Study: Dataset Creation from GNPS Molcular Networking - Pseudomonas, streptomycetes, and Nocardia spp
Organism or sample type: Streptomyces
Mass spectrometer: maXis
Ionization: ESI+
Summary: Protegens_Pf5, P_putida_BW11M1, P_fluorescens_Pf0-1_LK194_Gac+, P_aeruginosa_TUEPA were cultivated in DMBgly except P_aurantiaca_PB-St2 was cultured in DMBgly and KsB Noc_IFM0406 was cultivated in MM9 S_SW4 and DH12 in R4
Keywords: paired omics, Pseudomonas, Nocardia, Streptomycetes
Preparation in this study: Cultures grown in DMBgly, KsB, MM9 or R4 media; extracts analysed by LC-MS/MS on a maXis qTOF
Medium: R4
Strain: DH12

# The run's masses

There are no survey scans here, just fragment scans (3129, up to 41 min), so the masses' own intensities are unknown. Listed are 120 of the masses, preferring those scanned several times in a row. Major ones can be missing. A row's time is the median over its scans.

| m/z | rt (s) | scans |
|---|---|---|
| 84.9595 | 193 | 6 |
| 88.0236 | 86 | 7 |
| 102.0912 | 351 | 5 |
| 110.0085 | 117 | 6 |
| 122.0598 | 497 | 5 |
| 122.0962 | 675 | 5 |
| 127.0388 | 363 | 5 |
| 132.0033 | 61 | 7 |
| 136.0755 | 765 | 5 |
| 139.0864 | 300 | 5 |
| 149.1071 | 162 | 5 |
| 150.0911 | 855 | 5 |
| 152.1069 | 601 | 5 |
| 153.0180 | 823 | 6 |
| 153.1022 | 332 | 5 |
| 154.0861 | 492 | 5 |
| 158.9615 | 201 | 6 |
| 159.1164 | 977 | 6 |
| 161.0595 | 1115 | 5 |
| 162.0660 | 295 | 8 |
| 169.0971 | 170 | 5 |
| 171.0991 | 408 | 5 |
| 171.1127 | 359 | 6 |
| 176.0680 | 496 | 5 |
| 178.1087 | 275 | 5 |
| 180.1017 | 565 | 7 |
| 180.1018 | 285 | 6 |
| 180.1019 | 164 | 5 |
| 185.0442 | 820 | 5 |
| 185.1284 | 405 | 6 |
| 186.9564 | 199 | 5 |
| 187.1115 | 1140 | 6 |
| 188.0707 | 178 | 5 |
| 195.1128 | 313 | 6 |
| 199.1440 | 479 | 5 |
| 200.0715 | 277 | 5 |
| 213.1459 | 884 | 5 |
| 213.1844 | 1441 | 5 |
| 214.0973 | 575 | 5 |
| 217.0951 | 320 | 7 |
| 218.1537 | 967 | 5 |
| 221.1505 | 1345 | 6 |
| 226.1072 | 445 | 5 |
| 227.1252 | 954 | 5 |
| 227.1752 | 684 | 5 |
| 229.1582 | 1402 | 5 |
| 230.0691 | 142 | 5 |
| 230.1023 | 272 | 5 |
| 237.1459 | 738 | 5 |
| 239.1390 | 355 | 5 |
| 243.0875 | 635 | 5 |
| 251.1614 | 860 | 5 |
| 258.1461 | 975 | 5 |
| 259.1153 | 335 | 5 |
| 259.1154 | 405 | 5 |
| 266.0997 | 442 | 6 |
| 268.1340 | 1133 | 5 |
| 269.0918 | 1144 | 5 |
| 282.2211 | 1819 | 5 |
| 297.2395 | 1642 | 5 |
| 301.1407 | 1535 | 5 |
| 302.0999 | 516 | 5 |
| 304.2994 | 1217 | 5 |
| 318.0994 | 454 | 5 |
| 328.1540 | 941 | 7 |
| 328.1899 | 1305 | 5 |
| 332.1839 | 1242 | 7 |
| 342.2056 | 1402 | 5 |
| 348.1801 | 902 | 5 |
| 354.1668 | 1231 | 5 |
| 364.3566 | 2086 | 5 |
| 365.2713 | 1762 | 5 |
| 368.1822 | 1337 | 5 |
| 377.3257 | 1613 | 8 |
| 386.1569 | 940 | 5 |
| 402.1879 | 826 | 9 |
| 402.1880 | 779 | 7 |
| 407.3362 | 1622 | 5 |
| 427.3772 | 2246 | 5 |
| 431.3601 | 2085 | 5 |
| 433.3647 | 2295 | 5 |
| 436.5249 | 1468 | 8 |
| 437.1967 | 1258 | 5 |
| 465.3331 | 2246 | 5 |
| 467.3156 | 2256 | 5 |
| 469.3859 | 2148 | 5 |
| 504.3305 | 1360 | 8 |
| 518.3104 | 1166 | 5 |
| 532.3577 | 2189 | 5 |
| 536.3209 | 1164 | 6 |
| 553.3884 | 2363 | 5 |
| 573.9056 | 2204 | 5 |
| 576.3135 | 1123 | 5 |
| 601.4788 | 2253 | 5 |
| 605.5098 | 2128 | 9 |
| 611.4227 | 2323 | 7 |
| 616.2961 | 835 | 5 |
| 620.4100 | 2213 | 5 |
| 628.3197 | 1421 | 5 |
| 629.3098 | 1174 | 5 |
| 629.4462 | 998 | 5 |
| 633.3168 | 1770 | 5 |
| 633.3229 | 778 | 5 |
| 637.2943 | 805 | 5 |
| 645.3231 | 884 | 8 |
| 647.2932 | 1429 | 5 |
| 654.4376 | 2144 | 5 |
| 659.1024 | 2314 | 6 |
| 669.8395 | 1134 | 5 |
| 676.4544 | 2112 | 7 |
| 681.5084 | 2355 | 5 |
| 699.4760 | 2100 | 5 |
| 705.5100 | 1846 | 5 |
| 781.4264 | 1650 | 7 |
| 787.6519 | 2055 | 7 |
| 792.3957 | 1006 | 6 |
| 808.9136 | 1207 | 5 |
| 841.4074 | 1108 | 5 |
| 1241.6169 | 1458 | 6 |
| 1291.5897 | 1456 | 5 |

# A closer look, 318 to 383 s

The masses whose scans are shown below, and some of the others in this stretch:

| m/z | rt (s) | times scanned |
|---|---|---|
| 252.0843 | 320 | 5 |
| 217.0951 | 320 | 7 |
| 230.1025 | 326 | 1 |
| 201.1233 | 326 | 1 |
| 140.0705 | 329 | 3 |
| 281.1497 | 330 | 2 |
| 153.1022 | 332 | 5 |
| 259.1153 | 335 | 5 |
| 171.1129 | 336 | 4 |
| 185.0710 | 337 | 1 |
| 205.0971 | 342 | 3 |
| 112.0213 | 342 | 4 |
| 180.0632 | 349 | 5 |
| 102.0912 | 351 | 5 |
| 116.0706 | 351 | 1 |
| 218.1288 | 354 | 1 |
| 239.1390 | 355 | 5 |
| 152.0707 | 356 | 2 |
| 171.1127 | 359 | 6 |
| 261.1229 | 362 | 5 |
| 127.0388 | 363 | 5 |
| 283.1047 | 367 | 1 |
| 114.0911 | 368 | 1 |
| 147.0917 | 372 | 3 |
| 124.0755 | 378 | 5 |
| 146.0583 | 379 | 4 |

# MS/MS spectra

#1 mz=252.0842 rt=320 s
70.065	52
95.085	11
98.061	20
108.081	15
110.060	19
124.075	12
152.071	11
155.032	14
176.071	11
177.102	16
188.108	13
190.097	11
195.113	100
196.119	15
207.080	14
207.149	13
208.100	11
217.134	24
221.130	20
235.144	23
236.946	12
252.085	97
By mass alone: 152.071 C8H10NO2+, 108.081 C7H10N+, 98.061 C5H8NO+, 95.085 C7H11+, 70.065 C4H8N+. Commonly read as 70.065 (proline immonium), though other structures fit.

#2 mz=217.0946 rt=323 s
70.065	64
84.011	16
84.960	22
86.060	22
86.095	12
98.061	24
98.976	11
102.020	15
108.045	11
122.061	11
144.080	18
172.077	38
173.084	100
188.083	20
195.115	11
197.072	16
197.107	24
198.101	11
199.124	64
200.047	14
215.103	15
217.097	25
Ion formula probably C10H14N2NaO2+. Another ion of the same compound would help confirm this. Much of the strong signal is not assigned to this ion.

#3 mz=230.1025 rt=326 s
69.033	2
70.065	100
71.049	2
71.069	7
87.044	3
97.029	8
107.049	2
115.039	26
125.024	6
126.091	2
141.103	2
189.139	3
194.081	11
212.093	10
Ion formula probably C10H16NO5+. Likely class: Carboxylic acids and derivatives.
Fragment ions: 212.093 C10H14NO4+ (loss of H2O); 194.081 C10H12NO3+ (loss of 2 H2O); 125.024 C6H5O3+ (loss of C4H11NO2); 115.039 C5H7O3+ (loss of C5H9NO2); 97.029 C5H5O2+ (loss of C5H11NO3); 70.065 C4H8N+ (loss of C6H8O5)

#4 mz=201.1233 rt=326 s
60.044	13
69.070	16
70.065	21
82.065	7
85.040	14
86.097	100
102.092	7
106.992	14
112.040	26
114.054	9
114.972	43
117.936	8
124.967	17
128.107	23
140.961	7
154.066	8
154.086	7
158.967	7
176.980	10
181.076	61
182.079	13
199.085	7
Ion formula probably C9H17N2O3+.
Fragment ions: 154.086 C8H12NO2+ (loss of CH5NO); 128.107 C7H14NO+ (loss of C2H3NO2); 114.054 C5H8NO2+ (loss of C4H9NO); 112.040 C5H6NO2+ (loss of C4H11NO); 102.092 C5H12NO+ (loss of C4H5NO2); 86.097 C5H12N+ (loss of C4H5NO3); 85.040 C3H5N2O+ (loss of C6H12O2); 82.065 C5H8N+ (loss of C4H9NO3); 70.065 C4H8N+ (loss of C5H9NO3); 69.070 C5H9+ (loss of C4H8N2O3); 60.044 C2H6NO+ (loss of C7H11NO2)
Structure candidates for C9H16N2O3 [M+H]+, most likely first: CC(C)CC1N=C(O)C(CO)N=C1O (0.14); not listed (0.86)

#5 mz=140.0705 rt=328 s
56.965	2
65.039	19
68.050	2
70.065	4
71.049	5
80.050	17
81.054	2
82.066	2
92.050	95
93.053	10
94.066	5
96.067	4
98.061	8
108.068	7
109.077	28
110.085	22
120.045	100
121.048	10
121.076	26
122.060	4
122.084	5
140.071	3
C7H10NO2+; most likely C7H9NO2 as [M+H]+. No structure assigned.

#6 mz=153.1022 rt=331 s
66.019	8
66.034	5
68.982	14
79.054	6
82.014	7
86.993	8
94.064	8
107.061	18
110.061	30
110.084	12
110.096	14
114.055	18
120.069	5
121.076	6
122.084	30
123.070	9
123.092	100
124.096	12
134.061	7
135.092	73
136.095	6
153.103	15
Composition C8H13N2O+; not identified further.
Fragment ions: 153.103 precursor; 135.092 C8H11N2+ (loss of H2O); 123.092 C7H11N2+ (loss of CH2O); 122.084 C7H10N2+•; 121.076 C7H9N2+ (loss of CH4O); 110.096 C7H12N+ (loss of HNCO); 110.061 C6H8NO+ (loss of C2H5N); 107.061 C6H7N2+ (loss of C2H6O); 94.064 C6H8N+ (loss of C2H5NO); 79.054 C6H7+ (loss of C2H6N2O); 66.034 C4H4N+ (loss of C4H9NO)

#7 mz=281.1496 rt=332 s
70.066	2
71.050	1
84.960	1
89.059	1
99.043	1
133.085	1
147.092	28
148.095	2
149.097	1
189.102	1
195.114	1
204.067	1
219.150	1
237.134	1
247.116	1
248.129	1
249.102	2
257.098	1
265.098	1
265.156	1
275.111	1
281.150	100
Ranked ion formulas (unconfirmed): C14H21N2O4+ 0.22. By mass alone: 147.092 C9H11N2+, 70.066 C4H8N+.

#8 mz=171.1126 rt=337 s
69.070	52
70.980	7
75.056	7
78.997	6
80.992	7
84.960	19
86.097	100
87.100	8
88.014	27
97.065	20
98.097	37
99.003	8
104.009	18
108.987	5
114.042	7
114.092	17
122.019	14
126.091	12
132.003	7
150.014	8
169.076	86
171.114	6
C8H15N2O2+; most likely C8H14N2O2 as [M+H]+. No structure assigned. Likely class: Carboxylic acids and derivatives.
Fragment ions: 171.114 precursor; 126.091 C7H12NO+ (loss of CH3NO); 114.092 C6H12NO+ (loss of C2H3NO); 98.097 C6H12N+ (loss of C2H3NO2); 97.065 C6H9O+ (loss of C2H6N2O); 86.097 C5H12N+ (loss of C3H3NO2); 75.056 C2H7N2O+ (loss of C6H8O); 69.070 C5H9+ (loss of C3H6N2O2)
Structure candidates for C8H14N2O2 [M+H]+, most likely first: 3-(2-methylpropyl)piperazine-2,5-dione, CC(C)CC1NC(=O)CNC1=O (0.10); not listed (0.90)

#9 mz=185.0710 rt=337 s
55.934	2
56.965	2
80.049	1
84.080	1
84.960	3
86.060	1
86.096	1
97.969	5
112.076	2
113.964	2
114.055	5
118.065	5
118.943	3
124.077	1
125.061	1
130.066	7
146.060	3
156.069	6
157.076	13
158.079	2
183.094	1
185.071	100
C11H9N2O+; most likely C11H8N2O as [M+H]+. No structure assigned.
Fragment ions: 185.071 precursor; 157.076 C10H9N2+ (loss of CO); 156.069 C10H8N2+•; 146.060 C9H8NO+ (loss of C2HN); 130.066 C9H8N+ (loss of C2HNO); 118.065 C8H8N+ (loss of C3HNO); 80.049 C5H6N+ (loss of C6H3NO)

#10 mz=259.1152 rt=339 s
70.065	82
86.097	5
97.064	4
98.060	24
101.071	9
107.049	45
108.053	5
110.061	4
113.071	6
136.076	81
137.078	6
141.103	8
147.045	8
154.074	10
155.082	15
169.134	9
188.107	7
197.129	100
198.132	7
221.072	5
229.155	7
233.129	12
By mass alone: 155.082 C7H11N2O2+, 141.103 C7H13N2O+, 136.076 C8H10NO+, 113.071 C5H9N2O+, 107.049 C7H7O+, 101.071 C4H9N2O+, 98.060 C5H8NO+, 70.065 C4H8N+. Commonly read as 136.076 (tyrosine immonium), 70.065 (proline immonium), though other structures fit.

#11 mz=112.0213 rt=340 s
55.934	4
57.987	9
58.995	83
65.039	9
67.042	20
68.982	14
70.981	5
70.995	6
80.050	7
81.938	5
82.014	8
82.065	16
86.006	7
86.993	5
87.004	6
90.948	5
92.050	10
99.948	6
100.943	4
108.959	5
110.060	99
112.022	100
Ion formula probably C5H6NS+.

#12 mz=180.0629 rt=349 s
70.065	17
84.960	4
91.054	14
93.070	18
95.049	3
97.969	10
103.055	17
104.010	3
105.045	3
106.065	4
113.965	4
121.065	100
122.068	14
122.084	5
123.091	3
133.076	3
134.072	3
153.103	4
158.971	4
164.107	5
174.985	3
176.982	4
By mass alone: 70.065 C4H8N+. Commonly read as 70.065 (proline immonium), though other structures fit.

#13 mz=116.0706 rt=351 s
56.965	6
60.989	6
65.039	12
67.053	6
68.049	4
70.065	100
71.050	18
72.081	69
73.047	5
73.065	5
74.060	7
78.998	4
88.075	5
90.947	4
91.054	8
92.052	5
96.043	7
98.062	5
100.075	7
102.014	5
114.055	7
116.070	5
C5H10NO2+; most likely C5H9NO2 as [M+H]+. No structure assigned.
Fragment ions: 116.070 precursor; 88.075 C4H10NO+ (loss of CO); 74.060 C3H8NO+ (loss of C2H2O); 73.065 C4H9O+ (loss of HNCO); 72.081 C4H10N+ (loss of CO2); 71.050 C4H7O+ (loss of CH3NO); 70.065 C4H8N+ (loss of CH2O2)
Structure candidates for C5H9NO2 [M+H]+, most likely first: Proline, O=C(O)C1CCCN1 (0.12); not listed (0.88)

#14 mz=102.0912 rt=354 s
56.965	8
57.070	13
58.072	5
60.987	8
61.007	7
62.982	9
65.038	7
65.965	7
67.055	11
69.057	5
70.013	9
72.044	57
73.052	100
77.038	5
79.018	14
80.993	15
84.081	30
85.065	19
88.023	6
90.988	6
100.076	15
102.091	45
Composition C5H12NO+; not identified further.
Fragment ions: 102.091 precursor; 85.065 C5H9O+ (loss of NH3); 84.081 C5H10N+ (loss of H2O); 72.044 C3H6NO+ (loss of C2H6); 67.055 C5H7+ (loss of H2O + NH3); 57.070 C4H9+ (loss of CH3NO)

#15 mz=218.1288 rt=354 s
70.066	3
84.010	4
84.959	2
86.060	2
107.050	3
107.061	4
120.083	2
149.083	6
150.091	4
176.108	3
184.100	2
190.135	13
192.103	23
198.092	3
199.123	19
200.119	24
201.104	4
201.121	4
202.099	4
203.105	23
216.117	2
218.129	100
C12H16N3O+; most likely C12H15N3O as [M+H]+. No structure assigned.
Fragment ions: 218.129 precursor; 203.105 C11H13N3O+•; 202.099 C11H12N3O+ (loss of CH4); 200.119 C12H14N3+ (loss of H2O); 190.135 C11H16N3+ (loss of CO); 176.108 C11H14NO+ (loss of CH2N2); 150.091 C9H12NO+ (loss of C3H4N2); 149.083 C9H11NO+•; 107.061 C6H7N2+ (loss of C6H9NO); 107.050 C7H7O+ (loss of C5H9N3); 86.060 C4H8NO+ (loss of C8H8N2); 70.066 C4H8N+ (loss of C8H8N2O)

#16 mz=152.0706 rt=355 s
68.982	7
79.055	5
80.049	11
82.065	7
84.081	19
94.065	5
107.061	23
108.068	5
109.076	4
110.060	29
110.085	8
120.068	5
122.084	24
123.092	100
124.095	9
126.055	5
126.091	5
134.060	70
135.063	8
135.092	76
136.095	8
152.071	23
Composition C8H10NO2+; not identified further. Possibly formed in the source. Much of the strong signal is not assigned to this ion.

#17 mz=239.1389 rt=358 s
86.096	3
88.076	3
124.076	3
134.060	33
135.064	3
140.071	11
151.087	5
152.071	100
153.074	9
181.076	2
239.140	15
C12H19N2O3+; most likely C12H18N2O3 as [M+H]+. No structure assigned. Likely class: Pyridines and derivatives.
Fragment ions: 239.140 precursor; 152.071 C8H10NO2+ (loss of C4H9NO); 151.087 C8H11N2O+ (loss of C4H8O2); 140.071 C7H10NO2+ (loss of C5H9NO); 134.060 C8H8NO+ (loss of C4H11NO2)
Structure candidates for C12H18N2O3 [M+H]+, most likely first: CCCC(=O)NCc1c(CO)cnc(C)c1O (in silico) (0.07); Cc1ncc(CO)c(CNC(=O)C(C)C)c1O (0.05); not listed (0.88)

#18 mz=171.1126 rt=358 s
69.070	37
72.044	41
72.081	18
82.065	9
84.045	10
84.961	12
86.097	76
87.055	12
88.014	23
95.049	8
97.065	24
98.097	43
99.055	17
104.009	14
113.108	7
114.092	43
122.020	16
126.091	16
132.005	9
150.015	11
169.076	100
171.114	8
C8H15N2O2+; most likely C8H14N2O2 as [M+H]+. No structure assigned. Likely class: Carboxylic acids and derivatives.
Fragment ions: 171.114 precursor; 126.091 C7H12NO+ (loss of CH3NO); 114.092 C6H12NO+ (loss of C2H3NO); 113.108 C6H13N2+ (loss of C2H2O2); 99.055 C4H7N2O+ (loss of C4H8O); 98.097 C6H12N+ (loss of C2H3NO2); 97.065 C6H9O+ (loss of C2H6N2O); 95.049 C6H7O+ (loss of C2H8N2O); 87.055 C3H7N2O+ (loss of C5H8O); 86.097 C5H12N+ (loss of C3H3NO2); 84.045 C4H6NO+ (loss of C4H9NO); 82.065 C5H8N+ (loss of C3H7NO2); 72.081 C4H10N+ (loss of C4H5NO2); 72.044 C3H6NO+ (loss of C5H9NO); 69.070 C5H9+ (loss of C3H6N2O2)
Structure candidates for C8H14N2O2 [M+H]+, most likely first: 3-(2-methylpropyl)piperazine-2,5-dione, CC(C)CC1NC(=O)CNC1=O (0.10); not listed (0.90)

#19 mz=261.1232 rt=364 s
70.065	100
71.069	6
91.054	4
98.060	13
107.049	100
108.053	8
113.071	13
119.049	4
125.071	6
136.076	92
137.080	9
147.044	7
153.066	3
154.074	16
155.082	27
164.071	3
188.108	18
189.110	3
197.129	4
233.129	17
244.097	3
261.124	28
Neutral formula C14H16N2O3 ([M+H]+); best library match cyclo(tyrosyl-prolyl), SMILES O=C1C(Cc2ccc(O)cc2)N=C(O)C2CCCN12. Class: Carboxylic acids and derivatives.
Fragment ions: 261.124 precursor; 233.129 C13H17N2O2+ (loss of CO); 188.108 C12H14NO+ (loss of C2H3NO2); 155.082 C7H11N2O2+ (loss of C7H6O); 154.074 C7H10N2O2+•; 147.044 C9H7O2+ (loss of C5H10N2O); 136.076 C8H10NO+ tyrosine immonium; 119.049 C8H7O+ (loss of C6H10N2O2); 113.071 C5H9N2O+ (loss of C9H8O2); 107.049 C7H7O+ hydroxybenzyl; 98.060 C5H8NO+ (loss of C9H9NO2); 70.065 C4H8N+ pyrrolinium (proline/pyrrolidine immonium)

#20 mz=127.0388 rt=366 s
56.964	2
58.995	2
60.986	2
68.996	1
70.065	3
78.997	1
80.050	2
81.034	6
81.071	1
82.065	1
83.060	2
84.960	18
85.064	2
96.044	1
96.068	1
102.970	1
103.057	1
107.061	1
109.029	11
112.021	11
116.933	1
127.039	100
Losses from the precursor: H2O to 109.029, CH2O2 to 81.034. By mass alone: 109.029 C6H5O2+, 81.034 C5H5O+.

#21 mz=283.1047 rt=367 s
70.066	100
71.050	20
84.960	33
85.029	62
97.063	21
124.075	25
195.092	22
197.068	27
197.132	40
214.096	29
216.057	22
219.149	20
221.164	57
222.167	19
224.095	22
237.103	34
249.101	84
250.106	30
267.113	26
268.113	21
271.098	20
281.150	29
Comes out with scan 19, and the two masses fit one molecule, C14H16N2O3, as [M+H]+ there and [M+Na]+ here. The ion is then C14H16N2NaO3+.

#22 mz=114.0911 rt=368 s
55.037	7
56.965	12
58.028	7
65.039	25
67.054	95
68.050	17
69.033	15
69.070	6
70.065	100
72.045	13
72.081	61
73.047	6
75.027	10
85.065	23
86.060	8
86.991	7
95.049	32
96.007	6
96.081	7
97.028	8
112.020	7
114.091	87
C6H12NO+; most likely C6H11NO as [M+H]+. No structure assigned.
Fragment ions: 114.091 precursor; 96.081 C6H10N+ (loss of H2O); 86.060 C4H8NO+ (loss of C2H4); 85.065 C5H9O+ (loss of CH3N); 72.081 C4H10N+ (loss of C2H2O); 72.045 C3H6NO+ (loss of C3H6); 70.065 C4H8N+ (loss of C2H4O); 69.070 C5H9+ (loss of CH3NO); 69.033 C4H5O+ (loss of C2H7N); 68.050 C4H6N+ (loss of C2H6O); 67.054 C5H7+ (loss of CH5NO); 65.039 C5H5+; 58.028 C2H4NO+ (loss of C4H8)

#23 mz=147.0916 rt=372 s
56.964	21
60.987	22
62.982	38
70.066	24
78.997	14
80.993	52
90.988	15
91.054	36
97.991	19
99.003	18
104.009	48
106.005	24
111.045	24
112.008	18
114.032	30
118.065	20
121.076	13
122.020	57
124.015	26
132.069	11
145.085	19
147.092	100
Composition C9H11N2+; not identified further. A better scan would help confirm this. Much of the strong signal is not assigned to this ion.

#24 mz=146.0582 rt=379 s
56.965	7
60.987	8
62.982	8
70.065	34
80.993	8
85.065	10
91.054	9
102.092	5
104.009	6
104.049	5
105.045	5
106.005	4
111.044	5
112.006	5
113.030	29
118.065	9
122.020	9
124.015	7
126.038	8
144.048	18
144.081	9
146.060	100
Ion formula probably C9H8NO+.

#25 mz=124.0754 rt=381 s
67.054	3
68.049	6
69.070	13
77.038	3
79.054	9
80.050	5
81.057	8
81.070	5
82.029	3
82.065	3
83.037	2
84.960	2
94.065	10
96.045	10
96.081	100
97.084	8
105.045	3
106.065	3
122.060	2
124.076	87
Composition C7H10NO+; not identified further.
Fragment ions: 124.076 precursor; 96.081 C6H10N+ (loss of CO); 96.045 C5H6NO+ (loss of C2H4); 94.065 C6H8N+ (loss of CH2O); 81.070 C6H9+ (loss of HNCO); 80.050 C5H6N+ (loss of C2H4O); 79.054 C6H7+ (loss of CH3NO); 69.070 C5H9+ (loss of C2HNO); 68.049 C4H6N+ (loss of C3H4O)

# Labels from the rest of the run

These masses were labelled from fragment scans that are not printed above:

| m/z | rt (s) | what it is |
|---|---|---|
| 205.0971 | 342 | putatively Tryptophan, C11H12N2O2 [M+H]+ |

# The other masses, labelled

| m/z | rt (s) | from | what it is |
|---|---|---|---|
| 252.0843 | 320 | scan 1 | not assigned |
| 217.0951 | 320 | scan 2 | tentatively C10H14N2NaO2+ (the spectrum may be mixed) |
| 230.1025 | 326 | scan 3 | tentatively C10H16NO5+ |
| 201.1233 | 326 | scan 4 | tentatively C9H17N2O3+ |
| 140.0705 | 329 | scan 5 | probably C7H9NO2 [M+H]+ |
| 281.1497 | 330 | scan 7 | not assigned |
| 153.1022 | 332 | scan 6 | C8H13N2O+ |
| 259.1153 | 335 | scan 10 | not assigned |
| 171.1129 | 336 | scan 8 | probably C8H14N2O2 [M+H]+ |
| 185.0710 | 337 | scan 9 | probably C11H8N2O [M+H]+ |
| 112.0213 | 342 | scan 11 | tentatively C5H6NS+ |
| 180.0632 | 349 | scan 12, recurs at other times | not assigned (perhaps background, or a peak's tail) |
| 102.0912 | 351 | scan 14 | C5H12NO+ |
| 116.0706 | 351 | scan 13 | probably C5H9NO2 [M+H]+ |
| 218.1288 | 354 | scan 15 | probably C12H15N3O [M+H]+ |
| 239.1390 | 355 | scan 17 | probably C12H18N2O3 [M+H]+ |
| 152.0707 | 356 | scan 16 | probably C8H10NO2+ (the spectrum may be mixed) |
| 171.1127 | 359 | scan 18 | probably C8H14N2O2 [M+H]+ |
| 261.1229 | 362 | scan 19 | putatively cyclo(tyrosyl-prolyl), C14H16N2O3 [M+H]+ |
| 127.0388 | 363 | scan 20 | not assigned |
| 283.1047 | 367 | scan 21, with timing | probably [M+Na]+ of the molecule that gives 261.1229 (putatively cyclo(tyrosyl-prolyl)) |
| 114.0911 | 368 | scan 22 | probably C6H11NO [M+H]+ |
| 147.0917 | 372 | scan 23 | probably C9H11N2+ (the spectrum may be mixed) |
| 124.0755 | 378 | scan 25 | C7H10NO+ |
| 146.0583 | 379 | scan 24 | tentatively C9H8NO+ |

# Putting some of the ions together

- At 362 s, 2 masses probably come from one molecule, putatively cyclo(tyrosyl-prolyl) (C14H16N2O3): 261.1229 [M+H]+ and 283.1047 [M+Na]+.